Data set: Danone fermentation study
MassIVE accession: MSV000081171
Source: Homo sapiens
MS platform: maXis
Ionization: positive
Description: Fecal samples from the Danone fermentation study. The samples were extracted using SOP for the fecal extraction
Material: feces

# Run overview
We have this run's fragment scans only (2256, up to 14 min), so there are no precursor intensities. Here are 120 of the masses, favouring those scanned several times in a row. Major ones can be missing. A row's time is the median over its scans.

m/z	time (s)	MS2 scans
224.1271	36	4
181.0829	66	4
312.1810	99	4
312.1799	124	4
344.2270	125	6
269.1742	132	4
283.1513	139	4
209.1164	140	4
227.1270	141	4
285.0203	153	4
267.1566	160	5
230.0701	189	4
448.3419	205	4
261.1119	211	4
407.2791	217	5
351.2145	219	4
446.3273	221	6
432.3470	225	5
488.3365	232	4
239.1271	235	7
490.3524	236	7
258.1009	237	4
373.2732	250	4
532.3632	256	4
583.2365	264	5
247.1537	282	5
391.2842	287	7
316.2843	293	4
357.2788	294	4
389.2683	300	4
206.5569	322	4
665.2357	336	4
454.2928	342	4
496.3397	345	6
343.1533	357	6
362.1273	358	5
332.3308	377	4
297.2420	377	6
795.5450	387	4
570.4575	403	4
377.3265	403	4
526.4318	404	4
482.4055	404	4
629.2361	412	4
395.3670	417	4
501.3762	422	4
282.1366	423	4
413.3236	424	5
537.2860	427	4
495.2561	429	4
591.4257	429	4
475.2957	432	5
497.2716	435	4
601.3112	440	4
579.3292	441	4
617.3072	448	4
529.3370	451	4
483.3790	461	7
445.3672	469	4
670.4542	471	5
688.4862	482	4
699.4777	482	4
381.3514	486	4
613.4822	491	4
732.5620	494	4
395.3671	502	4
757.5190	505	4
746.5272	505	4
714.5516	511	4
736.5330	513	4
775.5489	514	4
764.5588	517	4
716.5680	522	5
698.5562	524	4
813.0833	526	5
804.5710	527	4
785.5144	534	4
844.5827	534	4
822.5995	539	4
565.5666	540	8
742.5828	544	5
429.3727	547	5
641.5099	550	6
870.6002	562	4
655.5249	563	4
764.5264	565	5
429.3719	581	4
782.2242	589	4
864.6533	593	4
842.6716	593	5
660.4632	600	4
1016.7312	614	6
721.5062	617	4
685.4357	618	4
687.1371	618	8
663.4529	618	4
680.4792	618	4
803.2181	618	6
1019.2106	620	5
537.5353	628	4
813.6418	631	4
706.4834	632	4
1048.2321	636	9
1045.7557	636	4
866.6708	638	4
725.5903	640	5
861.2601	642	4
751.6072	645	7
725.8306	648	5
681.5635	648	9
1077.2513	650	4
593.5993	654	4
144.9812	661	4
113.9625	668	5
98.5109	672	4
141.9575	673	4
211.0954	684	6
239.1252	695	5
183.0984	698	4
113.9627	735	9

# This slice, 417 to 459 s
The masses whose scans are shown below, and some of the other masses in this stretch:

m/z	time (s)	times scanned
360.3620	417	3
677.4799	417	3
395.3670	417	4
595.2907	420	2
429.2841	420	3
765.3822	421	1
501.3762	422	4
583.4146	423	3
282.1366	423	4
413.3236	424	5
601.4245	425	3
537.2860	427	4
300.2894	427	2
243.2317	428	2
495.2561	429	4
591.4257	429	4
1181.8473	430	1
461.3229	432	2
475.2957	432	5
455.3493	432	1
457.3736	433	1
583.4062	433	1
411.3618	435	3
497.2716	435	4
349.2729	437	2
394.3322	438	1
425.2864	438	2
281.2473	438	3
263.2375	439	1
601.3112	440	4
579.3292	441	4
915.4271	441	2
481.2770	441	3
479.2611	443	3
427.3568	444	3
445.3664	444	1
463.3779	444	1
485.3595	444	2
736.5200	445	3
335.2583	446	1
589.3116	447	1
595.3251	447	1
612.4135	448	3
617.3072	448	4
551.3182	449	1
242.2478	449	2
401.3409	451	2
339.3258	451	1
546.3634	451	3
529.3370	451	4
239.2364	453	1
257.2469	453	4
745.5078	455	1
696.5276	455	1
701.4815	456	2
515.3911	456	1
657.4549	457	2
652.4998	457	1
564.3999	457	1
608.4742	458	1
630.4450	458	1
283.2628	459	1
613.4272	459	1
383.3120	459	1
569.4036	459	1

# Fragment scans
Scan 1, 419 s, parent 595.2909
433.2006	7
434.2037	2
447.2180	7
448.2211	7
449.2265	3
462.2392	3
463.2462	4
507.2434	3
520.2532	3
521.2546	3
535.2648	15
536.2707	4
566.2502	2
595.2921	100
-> Tentative composition C35H39N4O5+.

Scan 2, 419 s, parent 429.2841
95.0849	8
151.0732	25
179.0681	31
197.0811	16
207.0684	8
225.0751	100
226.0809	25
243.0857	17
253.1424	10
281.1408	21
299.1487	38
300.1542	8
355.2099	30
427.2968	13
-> Ion C23H41O7+, likely [M+H]+ of C23H40O7; structure open. This scan alone may not settle the call.

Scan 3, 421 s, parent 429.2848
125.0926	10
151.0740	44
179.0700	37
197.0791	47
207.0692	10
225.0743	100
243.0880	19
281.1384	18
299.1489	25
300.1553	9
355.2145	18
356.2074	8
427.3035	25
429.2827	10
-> Peaks explained: 299.1489 C15H23O6+, 225.0743 C11H13O5+, 197.0791 C10H13O4+, 179.0700 C10H11O3+, 151.0740 C9H11O2+. Ion C23H41O7+, likely [M+H]+ of C23H40O7; structure open.

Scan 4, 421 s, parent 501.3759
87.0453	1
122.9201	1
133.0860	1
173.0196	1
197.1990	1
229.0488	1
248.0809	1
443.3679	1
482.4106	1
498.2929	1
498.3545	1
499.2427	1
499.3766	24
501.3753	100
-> Tentative composition C26H54NaO7+. Another ion of the same compound would help confirm this.

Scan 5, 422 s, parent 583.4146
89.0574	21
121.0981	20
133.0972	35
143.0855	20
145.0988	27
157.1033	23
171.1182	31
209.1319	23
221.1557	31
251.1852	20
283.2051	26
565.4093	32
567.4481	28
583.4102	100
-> Peaks explained: 283.2051 C20H27O+, 209.1319 C16H17+, 143.0855 C11H11+. Tentative composition C40H55O3+.

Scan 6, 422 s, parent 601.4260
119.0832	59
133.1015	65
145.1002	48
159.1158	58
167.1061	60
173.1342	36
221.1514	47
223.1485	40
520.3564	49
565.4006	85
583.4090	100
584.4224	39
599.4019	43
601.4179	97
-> Assigned ions: 583.4090 C40H55O3+, 565.4006 C40H53O2+, 221.1514 C14H21O2+, 167.1061 C10H15O2+, 159.1158 C12H15+, 145.1002 C11H13+. Tentative composition C40H57O4+.

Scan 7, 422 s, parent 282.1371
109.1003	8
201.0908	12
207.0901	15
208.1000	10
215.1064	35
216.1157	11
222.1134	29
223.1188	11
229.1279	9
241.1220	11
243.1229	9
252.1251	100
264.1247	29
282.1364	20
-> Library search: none. Formula: undetermined. Mass differences fit H2O to 264.1247, CH2O to 252.1251. By mass alone: 109.1003 C8H13+.

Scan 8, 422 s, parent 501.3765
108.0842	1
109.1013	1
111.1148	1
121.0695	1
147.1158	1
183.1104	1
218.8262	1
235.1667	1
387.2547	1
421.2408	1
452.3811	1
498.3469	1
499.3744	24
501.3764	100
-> Tentative composition C26H54NaO7+. Another ion of the same compound would help confirm this.

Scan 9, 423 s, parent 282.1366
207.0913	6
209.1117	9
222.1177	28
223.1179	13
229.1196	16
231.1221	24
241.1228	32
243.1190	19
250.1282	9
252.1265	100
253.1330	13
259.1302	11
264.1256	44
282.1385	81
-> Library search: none. Formula: undetermined. Mass differences fit H2O to 264.1256.

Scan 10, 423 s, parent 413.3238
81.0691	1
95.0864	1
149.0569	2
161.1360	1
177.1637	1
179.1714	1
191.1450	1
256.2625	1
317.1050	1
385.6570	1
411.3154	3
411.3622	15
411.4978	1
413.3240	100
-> Tentative composition C22H46NaO5+. Another ion of the same compound would help confirm this.

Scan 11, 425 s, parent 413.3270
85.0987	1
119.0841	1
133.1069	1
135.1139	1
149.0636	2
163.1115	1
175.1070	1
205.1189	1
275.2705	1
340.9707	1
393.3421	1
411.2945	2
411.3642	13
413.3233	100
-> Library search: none. Formula: undetermined. By mass alone: 163.1115 C11H15O+, 119.0841 C9H11+.

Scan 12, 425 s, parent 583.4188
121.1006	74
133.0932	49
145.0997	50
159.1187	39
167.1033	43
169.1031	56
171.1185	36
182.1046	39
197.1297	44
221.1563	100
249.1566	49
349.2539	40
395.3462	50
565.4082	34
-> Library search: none. Formula: undetermined. By mass alone: 145.0997 C11H13+, 121.1006 C9H13+.

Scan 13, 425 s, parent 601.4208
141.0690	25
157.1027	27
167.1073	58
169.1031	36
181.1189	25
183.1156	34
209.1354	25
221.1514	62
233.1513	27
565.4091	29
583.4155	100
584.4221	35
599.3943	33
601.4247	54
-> Tentative composition C40H57O4+. This scan alone may not settle the call.

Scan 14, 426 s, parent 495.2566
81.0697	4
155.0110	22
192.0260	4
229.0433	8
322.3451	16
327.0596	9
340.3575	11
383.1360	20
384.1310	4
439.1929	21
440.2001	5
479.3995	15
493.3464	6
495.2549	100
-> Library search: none. Formula: undetermined. Mass differences fit C4H8 to 439.1929. By mass alone: 81.0697 C6H9+.

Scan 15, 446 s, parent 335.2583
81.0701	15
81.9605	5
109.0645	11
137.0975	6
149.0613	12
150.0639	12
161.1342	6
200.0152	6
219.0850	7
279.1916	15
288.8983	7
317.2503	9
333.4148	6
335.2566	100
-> Peaks explained: 109.0645 C7H9O+, 81.0701 C6H9+. Ion formula C21H35O3+; adduct and structure open.

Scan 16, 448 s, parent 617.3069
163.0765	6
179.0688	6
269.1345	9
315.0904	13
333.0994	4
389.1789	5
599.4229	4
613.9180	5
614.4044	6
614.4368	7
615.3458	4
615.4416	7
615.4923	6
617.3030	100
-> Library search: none. Formula: undetermined.

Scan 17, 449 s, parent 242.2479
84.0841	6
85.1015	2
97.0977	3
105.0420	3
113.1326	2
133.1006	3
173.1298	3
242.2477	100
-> Peaks explained: 113.1326 C8H17+, 85.1015 C6H13+. Tentative composition C15H32NO+.

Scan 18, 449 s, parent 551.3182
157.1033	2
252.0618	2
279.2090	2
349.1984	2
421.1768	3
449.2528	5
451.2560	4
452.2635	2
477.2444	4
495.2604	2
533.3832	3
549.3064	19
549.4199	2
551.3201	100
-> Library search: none. Formula: undetermined.

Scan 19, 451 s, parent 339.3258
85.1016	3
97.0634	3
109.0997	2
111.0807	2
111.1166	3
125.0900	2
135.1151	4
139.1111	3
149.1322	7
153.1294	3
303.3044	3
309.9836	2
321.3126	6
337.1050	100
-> Fragments: 321.3126 C22H41O+, 149.1322 C11H17+, 135.1151 C10H15+. Tentative composition C22H43O2+. Some main peaks are unassigned, so the spectrum may be mixed.

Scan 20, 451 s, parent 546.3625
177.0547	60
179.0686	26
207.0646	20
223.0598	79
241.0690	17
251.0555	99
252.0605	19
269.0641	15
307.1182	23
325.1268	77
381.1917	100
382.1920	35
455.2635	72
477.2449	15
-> Tentative composition C28H52NO9+. Another ion of the same compound would help confirm this. Some main peaks are unassigned, so the spectrum may be mixed.

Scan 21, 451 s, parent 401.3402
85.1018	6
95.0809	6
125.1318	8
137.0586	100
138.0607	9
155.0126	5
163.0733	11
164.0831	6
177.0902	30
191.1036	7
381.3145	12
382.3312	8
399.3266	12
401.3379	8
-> Fragment formulas: 177.0902 C11H13O2+, 137.0586 C8H9O2+, 125.1318 C9H17+. Ion C27H45O2+, likely [M+H]+ of C27H44O2; structure open.
Chance of each structure for C27H44O2 [M+H]+:
- 2,8-dimethyl-2-(4,8,12-trimethyltridecyl)chromen-6-ol, Cc1cc(O)cc2c1OC(C)(CCCC(C)CCCC(C)CCCC(C)C)C=C2 15%
- CC(=CCCC(C)CCCC1(C)CCc2cc(O)cc(C)c2O1)CCCC(C)C 4%
- CC(=CCCC1(C)CCc2cc(O)cc(C)c2O1)CCCC(C)CCCC(C)C 4%
- other 77%

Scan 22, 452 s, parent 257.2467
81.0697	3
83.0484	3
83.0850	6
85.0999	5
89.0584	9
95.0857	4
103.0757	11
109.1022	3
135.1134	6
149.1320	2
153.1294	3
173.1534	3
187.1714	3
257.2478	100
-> Assigned ions: 103.0757 C5H11O2+, 85.0999 C6H13+, 83.0850 C6H11+. Ion formula C16H33O2+; adduct and structure open.

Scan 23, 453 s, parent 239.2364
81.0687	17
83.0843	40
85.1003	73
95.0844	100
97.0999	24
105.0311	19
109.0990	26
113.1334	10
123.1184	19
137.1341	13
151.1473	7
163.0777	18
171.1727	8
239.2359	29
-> Assigned ions: 171.1727 C11H23O+, 97.0999 C7H13+, 95.0844 C7H11+, 85.1003 C6H13+, 83.0843 C6H11+, 81.0687 C6H9+. Ion formula C16H31O+; adduct and structure open.

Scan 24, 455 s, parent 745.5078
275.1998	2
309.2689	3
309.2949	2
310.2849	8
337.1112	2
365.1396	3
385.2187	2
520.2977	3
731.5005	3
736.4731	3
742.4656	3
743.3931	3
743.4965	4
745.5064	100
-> Tentative composition C38H74NaO12+. This scan alone may not settle the call.

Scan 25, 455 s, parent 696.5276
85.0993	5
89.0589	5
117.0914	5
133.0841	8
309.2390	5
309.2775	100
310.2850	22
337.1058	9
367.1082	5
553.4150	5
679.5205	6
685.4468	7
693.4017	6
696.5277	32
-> Tentative composition C36H74NO11+. This scan alone may not settle the call.

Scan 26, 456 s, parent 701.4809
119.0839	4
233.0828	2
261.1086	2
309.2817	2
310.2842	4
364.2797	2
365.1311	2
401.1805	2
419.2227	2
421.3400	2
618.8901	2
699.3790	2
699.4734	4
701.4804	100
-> Tentative composition C36H70NaO11+. This scan alone may not settle the call.

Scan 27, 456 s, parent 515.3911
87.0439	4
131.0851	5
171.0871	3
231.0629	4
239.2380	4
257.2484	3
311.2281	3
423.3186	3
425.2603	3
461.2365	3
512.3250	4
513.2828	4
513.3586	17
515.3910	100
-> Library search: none. Formula: undetermined. By mass alone: 131.0851 C10H11+, 87.0439 C4H7O2+.

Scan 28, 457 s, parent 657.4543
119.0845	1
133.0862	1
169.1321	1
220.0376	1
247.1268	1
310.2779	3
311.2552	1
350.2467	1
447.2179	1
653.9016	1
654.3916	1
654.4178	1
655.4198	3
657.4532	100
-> Ion formula C34H66NaO10+; adduct and structure open. Another ion of the same compound would help confirm this.

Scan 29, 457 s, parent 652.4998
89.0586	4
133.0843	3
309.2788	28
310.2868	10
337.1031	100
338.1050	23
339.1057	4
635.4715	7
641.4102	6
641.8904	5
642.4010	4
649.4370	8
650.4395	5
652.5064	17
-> Assigned ions: 635.4715 C34H67O10+, 309.2788 C20H37O2+. Ion formula C34H70NO10+; adduct and structure open.

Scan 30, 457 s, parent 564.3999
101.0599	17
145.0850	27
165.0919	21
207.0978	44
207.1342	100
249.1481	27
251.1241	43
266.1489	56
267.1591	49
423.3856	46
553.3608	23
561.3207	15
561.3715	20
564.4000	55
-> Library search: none. Formula: undetermined. By mass alone: 101.0599 C5H9O2+.

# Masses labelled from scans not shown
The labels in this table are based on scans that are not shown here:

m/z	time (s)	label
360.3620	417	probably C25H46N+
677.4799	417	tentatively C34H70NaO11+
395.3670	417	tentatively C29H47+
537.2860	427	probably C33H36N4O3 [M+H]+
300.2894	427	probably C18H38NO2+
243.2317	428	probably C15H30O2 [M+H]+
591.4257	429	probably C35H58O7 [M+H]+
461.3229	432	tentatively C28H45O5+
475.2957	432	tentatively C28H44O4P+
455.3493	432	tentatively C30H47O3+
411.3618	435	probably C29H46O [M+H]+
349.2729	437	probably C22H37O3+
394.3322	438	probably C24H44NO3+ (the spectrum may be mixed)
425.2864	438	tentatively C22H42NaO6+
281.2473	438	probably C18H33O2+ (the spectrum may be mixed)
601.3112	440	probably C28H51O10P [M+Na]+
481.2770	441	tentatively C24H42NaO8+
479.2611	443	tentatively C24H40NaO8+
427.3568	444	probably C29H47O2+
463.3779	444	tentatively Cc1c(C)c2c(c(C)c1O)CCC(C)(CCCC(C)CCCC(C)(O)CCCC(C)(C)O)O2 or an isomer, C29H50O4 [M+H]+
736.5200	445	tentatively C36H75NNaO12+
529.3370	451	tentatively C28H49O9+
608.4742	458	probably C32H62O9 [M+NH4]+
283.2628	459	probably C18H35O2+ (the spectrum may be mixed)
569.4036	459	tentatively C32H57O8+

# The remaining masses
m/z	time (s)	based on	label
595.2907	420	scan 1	tentatively C35H39N4O5+
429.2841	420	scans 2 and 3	probably C23H40O7 [M+H]+
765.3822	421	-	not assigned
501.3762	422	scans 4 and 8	tentatively C26H54NaO7+
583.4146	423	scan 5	tentatively C40H55O3+
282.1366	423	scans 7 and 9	not assigned
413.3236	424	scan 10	tentatively C22H46NaO5+
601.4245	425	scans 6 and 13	tentatively C40H57O4+
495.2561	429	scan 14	not assigned
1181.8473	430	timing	probably [2M+H]+ of the molecule that gives 591.4257 (C35H58O7)
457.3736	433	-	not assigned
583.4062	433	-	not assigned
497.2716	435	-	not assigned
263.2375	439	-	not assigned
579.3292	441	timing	probably [M+H]+ of the molecule that gives 601.3112 (C28H51O10P)
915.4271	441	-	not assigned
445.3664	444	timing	probably [M+H-H2O]+ of the molecule that gives 463.3779 (C29H50O4)
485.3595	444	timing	probably [M+Na]+ of the molecule that gives 463.3779 (C29H50O4)
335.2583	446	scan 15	probably C21H35O3+
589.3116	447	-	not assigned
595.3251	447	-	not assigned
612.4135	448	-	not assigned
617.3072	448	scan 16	not assigned
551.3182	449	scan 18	not assigned
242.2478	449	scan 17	tentatively C15H32NO+
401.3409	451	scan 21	probably C27H44O2 [M+H]+
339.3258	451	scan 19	tentatively C22H43O2+ (the spectrum may be mixed)
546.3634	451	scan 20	tentatively C28H52NO9+ (the spectrum may be mixed)
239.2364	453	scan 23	C16H31O+
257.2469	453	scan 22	probably C16H33O2+
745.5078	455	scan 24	tentatively C38H74NaO12+
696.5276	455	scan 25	tentatively C36H74NO11+
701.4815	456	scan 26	tentatively C36H70NaO11+
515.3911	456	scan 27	not assigned
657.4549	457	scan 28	probably C34H66NaO10+
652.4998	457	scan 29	probably C34H70NO10+
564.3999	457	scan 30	not assigned
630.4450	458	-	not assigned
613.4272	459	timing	probably [M+Na]+ of the molecule that gives 608.4742 (C32H62O9)
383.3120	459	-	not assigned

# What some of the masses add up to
- At 429 s, 2 masses probably come from one molecule, C35H58O7: 591.4257 [M+H]+ and 1181.8473 [2M+H]+.
- At 440 s, 2 masses probably come from one molecule, C28H51O10P: 601.3112 [M+Na]+ and 579.3292 [M+H]+.
- At 444 s, 3 masses probably come from one molecule, tentatively Cc1c(C)c2c(c(C)c1O)CCC(C)(CCCC(C)CCCC(C)(O)CCCC(C)(C)O)O2 or an isomer (C29H50O4): 463.3779 [M+H]+, 485.3595 [M+Na]+ and 445.3664 [M+H-H2O]+.
- At 458 s, 2 masses probably come from one molecule, C32H62O9: 608.4742 [M+NH4]+ and 613.4272 [M+Na]+.